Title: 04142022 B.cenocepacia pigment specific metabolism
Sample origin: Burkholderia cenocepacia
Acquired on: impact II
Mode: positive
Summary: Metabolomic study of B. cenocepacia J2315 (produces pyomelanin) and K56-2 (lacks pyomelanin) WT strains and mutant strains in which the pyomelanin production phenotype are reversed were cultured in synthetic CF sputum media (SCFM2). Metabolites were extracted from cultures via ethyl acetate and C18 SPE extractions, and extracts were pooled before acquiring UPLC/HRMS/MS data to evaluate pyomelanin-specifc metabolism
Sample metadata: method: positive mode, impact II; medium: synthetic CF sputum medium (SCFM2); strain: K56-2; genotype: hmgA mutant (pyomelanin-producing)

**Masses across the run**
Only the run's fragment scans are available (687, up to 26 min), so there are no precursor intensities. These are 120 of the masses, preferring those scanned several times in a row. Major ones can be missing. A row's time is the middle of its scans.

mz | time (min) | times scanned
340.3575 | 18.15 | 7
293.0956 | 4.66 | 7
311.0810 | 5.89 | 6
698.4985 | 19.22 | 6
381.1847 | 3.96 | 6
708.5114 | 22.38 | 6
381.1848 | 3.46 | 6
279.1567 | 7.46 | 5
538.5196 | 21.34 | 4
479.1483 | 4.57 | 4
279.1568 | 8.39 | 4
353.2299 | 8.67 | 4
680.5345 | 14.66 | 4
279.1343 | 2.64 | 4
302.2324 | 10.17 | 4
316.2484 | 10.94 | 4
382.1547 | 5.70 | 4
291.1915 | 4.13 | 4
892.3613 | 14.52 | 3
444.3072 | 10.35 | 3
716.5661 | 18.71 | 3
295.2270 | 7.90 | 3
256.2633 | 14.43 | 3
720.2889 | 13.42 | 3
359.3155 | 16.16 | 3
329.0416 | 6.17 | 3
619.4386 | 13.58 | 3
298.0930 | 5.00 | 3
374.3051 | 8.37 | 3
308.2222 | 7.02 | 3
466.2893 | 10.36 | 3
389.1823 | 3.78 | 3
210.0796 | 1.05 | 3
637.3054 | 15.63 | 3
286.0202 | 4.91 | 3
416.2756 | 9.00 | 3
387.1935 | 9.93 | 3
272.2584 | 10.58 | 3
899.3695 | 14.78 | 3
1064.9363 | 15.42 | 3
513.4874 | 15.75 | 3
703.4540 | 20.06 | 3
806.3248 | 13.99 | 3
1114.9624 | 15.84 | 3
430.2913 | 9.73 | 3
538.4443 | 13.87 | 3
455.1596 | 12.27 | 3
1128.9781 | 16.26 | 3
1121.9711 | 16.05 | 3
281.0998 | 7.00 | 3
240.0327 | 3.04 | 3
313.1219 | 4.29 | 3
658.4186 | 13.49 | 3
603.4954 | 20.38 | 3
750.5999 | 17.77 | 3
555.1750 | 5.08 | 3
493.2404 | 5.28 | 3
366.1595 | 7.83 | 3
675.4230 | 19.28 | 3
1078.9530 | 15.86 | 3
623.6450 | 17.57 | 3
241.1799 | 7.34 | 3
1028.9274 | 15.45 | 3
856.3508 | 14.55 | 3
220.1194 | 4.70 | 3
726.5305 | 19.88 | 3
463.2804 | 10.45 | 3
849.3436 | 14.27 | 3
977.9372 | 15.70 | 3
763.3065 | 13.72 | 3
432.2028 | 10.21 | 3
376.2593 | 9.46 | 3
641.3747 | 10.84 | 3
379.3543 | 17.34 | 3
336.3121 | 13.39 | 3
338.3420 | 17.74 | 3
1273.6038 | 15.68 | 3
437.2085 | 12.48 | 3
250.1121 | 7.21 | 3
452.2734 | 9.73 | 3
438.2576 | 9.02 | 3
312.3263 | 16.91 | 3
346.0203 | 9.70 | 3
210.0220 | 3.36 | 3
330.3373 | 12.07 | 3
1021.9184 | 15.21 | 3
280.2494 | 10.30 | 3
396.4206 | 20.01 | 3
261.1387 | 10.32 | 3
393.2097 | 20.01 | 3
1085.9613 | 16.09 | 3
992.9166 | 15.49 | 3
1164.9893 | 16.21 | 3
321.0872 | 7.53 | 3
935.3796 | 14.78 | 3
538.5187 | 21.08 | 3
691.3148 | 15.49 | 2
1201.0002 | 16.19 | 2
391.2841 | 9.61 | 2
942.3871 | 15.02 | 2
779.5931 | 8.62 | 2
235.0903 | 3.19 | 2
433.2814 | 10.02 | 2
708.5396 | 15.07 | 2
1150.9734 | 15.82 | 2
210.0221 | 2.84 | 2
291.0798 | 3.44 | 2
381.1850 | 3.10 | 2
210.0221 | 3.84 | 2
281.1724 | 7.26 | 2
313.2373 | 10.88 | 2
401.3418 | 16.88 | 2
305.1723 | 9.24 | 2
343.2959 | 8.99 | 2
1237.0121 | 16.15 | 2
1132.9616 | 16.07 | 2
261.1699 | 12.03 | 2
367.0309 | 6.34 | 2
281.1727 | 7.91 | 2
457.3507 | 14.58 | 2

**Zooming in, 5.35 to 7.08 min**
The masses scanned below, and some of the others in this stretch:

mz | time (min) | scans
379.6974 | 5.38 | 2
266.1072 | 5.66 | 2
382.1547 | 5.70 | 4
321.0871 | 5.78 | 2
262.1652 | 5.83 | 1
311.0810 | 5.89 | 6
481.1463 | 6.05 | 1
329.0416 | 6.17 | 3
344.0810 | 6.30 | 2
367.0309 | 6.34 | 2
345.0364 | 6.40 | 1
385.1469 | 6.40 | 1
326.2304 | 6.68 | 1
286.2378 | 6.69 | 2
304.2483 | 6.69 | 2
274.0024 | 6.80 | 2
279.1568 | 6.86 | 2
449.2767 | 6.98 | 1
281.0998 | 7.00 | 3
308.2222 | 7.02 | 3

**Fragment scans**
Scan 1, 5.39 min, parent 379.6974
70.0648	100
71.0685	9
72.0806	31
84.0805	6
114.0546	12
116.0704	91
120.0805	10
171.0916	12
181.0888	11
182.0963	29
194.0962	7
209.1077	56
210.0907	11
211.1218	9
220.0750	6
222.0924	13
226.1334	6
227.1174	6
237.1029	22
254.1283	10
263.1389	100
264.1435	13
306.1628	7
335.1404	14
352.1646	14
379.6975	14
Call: Small ions: 171.0916 C11H11N2+, 120.0805 C8H10N+, 116.0704 C5H10NO2+, 114.0546 C5H8NO2+, 84.0805 C5H10N+, 72.0806 C4H10N+, 70.0648 C4H8N+.

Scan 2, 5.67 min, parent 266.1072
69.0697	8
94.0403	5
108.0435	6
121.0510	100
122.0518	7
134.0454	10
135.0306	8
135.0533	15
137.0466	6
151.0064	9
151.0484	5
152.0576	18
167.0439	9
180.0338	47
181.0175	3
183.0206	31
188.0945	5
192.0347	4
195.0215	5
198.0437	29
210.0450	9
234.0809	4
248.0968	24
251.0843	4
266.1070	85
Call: The ion is C11H16N5OS+. Likely class: Imidazopyrimidines.
Peaks:
  266.1070 C11H16N5OS+ (precursor)
  248.0968 C11H14N5S+
  234.0809 C10H12N5S+
  210.0450 C7H8N5OS+
  198.0437 C6H8N5OS+
  183.0206 C5H5N5OS+•
  180.0338 C6H6N5S+
  151.0064 C5H3N4S+
  137.0466 C5H5N4O+
  135.0533 C5H5N5+•
  135.0306 C5H3N4O+
  134.0454 C5H4N5+
  121.0510 C5H5N4+
  108.0435 C6H6NO+
  94.0403 C4H4N3+
  69.0697 C5H9+

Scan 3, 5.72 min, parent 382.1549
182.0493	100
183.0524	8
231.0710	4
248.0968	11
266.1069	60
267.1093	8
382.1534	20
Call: Ion C16H24N5O4S+, likely [M+H]+ of C16H23N5O4S; structure open. Likely class: Purine nucleosides.
Peaks:
  382.1534 C16H24N5O4S+ (precursor)
  266.1069 C11H16N5OS+
  248.0968 C11H14N5S+
  182.0493 C6H8N5S+
Ranked candidates for C16H23N5O4S [M+H]+:
  CSc1nc(NCC=C(C)CO)c2ncn(C3CC(O)C(CO)O3)c2n1 (in silico): 20%
  not listed: 80%

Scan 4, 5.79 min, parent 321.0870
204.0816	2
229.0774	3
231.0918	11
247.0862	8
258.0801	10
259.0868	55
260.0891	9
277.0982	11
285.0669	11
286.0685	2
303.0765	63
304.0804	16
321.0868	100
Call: Precursor loses H2O to 303.0765, C2H2O3 to 247.0862.

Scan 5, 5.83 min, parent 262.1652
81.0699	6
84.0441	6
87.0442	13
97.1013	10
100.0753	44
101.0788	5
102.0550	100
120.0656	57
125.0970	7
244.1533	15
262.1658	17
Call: Ion C12H24NO5+, likely [M+H]+ of C12H23NO5; structure open.
Peaks:
  262.1658 C12H24NO5+ (precursor)
  244.1533 C12H22NO4+
  120.0656 C4H10NO3+
  102.0550 C4H8NO2+
  100.0753 C5H10NO+
  97.1013 C7H13+
  87.0442 C4H7O2+
  84.0441 C4H6NO+
  81.0699 C6H9+

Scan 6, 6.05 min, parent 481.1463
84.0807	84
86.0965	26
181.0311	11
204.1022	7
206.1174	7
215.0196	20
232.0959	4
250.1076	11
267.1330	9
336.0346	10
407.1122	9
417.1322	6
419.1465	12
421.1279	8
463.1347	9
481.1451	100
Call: Precursor loses H2O to 463.1347. Small ions: 86.0965 C5H12N+, 84.0807 C5H10N+.

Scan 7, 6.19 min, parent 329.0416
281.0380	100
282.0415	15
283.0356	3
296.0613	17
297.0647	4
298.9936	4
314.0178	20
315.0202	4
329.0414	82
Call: Best ion formula, uncertain: C16H13N2O2S2+.
Peaks:
  329.0414 C16H13N2O2S2+ (precursor)
  314.0178 C15H10N2O2S2+•
  296.0613 C16H12N2O2S+•
  281.0380 C15H9N2O2S+

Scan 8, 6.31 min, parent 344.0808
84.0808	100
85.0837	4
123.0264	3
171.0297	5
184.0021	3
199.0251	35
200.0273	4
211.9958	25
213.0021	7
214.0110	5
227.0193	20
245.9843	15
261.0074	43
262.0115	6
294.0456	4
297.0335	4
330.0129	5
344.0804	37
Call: Small ions: 84.0808 C5H10N+.

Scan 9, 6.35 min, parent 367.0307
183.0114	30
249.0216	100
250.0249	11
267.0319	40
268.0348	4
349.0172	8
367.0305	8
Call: Tentative formulas, best first: C16H15O6S2+ 0.20.

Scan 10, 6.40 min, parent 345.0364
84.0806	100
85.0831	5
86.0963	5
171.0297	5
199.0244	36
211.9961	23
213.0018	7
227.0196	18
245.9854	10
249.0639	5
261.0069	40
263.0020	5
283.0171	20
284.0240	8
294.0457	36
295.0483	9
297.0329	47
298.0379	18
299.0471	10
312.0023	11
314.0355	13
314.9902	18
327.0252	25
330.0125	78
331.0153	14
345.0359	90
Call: Precursor loses H2O to 327.0252, CH4S to 297.0329. Small ions: 84.0806 C5H10N+. Tentative formulas, best first: C16H13N2O3S2+ 0.20; C10H14N2NaO8S+ 0.09.

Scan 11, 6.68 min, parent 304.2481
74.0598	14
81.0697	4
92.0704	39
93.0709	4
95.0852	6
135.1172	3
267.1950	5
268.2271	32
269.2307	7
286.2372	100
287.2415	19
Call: Ion C16H34NO4+, likely [M+H]+ of C16H33NO4; structure open.
Peaks:
  286.2372 C16H32NO3+
  268.2271 C16H30NO2+
  95.0852 C7H11+
  92.0704 C3H10NO2+
  74.0598 C3H8NO+

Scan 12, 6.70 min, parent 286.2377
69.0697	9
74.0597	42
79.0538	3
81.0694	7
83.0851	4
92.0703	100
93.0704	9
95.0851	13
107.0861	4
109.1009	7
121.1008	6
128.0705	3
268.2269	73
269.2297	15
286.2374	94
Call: Elutes with scan 11, and together they fit one molecule, C16H33NO4, as [M+H]+ there and [M+H-H2O]+ here. The ion is then C16H32NO3+.
Peaks:
  286.2374 C16H32NO3+ (precursor)
  268.2269 C16H30NO2+
  121.1008 C9H13+
  109.1009 C8H13+
  107.0861 C8H11+
  95.0851 C7H11+
  93.0704 C7H9+
  92.0703 C3H10NO2+
  83.0851 C6H11+
  81.0694 C6H9+
  79.0538 C6H7+
  74.0597 C3H8NO+
  69.0697 C5H9+

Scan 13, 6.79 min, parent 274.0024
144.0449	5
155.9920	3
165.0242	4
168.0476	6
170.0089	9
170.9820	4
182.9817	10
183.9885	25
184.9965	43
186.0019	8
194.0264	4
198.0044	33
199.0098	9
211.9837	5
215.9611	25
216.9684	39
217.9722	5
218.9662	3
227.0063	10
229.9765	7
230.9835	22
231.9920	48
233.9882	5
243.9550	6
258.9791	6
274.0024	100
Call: Likely 7-hydroxy-5,8-bis(methylsulanyl)-4H-1,4-benzothiazin-3-one, CSc1cc(O)c(SC)c2c1NC(=O)CS2 (C10H11NO2S3, [M+H]+). Likely class: Benzothiazines.
Peaks:
  274.0024 C10H12NO2S3+ (precursor)
  258.9791 C9H9NO2S3+•
  243.9550 C8H6NO2S3+
  231.9920 C8H10NOS3+
  230.9835 C8H9NOS3+•
  229.9765 C8H8NOS3+
  227.0063 C9H9NO2S2+•
  216.9684 C7H7NOS3+•
  215.9611 C7H6NOS3+
  211.9837 C8H6NO2S2+
  198.0044 C8H8NOS2+
  194.0264 C9H8NO2S+
  184.9965 C7H7NOS2+•
  183.9885 C7H6NOS2+
  170.0089 C7H8NS2+
  168.0476 C8H10NOS+
  144.0449 C9H6NO+
Ranked candidates for C10H11NO2S3 [M+H]+:
  7-hydroxy-5,8-bis(methylsulanyl)-4H-1,4-benzothiazin-3-one, CSc1cc(O)c(SC)c2c1NC(=O)CS2: 83%
  not listed: 17%

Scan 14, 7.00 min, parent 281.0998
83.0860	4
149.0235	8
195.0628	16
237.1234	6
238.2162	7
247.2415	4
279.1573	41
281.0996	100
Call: Ion C12H18NaO6+, likely [M+Na]+ of C12H18O6; structure open.

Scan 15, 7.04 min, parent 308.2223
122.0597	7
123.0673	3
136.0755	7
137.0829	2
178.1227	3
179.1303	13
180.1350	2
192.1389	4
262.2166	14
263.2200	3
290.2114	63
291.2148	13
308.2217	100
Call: Ion C18H30NO3+, likely [M+H]+ of C18H29NO3; structure open. Likely class: Pyridines and derivatives.
Peaks:
  308.2217 C18H30NO3+ (precursor)
  290.2114 C18H28NO2+
  262.2166 C17H28NO+
  192.1389 C12H18NO+
  179.1303 C11H17NO+•
  178.1227 C11H16NO+
  136.0755 C8H10NO+
  122.0597 C7H8NO+

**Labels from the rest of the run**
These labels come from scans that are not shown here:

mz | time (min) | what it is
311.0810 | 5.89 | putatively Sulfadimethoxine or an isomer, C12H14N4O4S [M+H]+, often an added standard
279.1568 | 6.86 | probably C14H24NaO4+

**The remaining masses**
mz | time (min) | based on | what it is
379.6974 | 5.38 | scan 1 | unassigned
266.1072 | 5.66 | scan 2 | C11H16N5OS+
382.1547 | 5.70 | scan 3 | probably C16H23N5O4S [M+H]+
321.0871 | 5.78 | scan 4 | unassigned
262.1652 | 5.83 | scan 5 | probably C12H23NO5 [M+H]+
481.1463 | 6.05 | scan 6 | unassigned
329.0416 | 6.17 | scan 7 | tentatively C16H13N2O2S2+
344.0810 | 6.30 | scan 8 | unassigned
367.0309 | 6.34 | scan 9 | unassigned
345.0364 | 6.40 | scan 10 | unassigned
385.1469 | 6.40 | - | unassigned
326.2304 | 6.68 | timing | probably [M+Na]+ of the molecule that gives 304.2483 (C16H33NO4)
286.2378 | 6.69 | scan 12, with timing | probably [M+H-H2O]+ of the molecule that gives 304.2483 (C16H33NO4)
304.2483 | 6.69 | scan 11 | probably C16H33NO4 [M+H]+
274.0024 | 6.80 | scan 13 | likely 7-hydroxy-5,8-bis(methylsulanyl)-4H-1,4-benzothiazin-3-one, C10H11NO2S3 [M+H]+
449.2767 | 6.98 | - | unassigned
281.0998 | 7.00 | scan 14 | probably C12H18O6 [M+Na]+
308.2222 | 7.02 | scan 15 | probably C18H29NO3 [M+H]+

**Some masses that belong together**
- At 6.69 min, 3 masses probably come from one molecule, C16H33NO4: 304.2483 [M+H]+, 326.2304 [M+Na]+ and 286.2378 [M+H-H2O]+.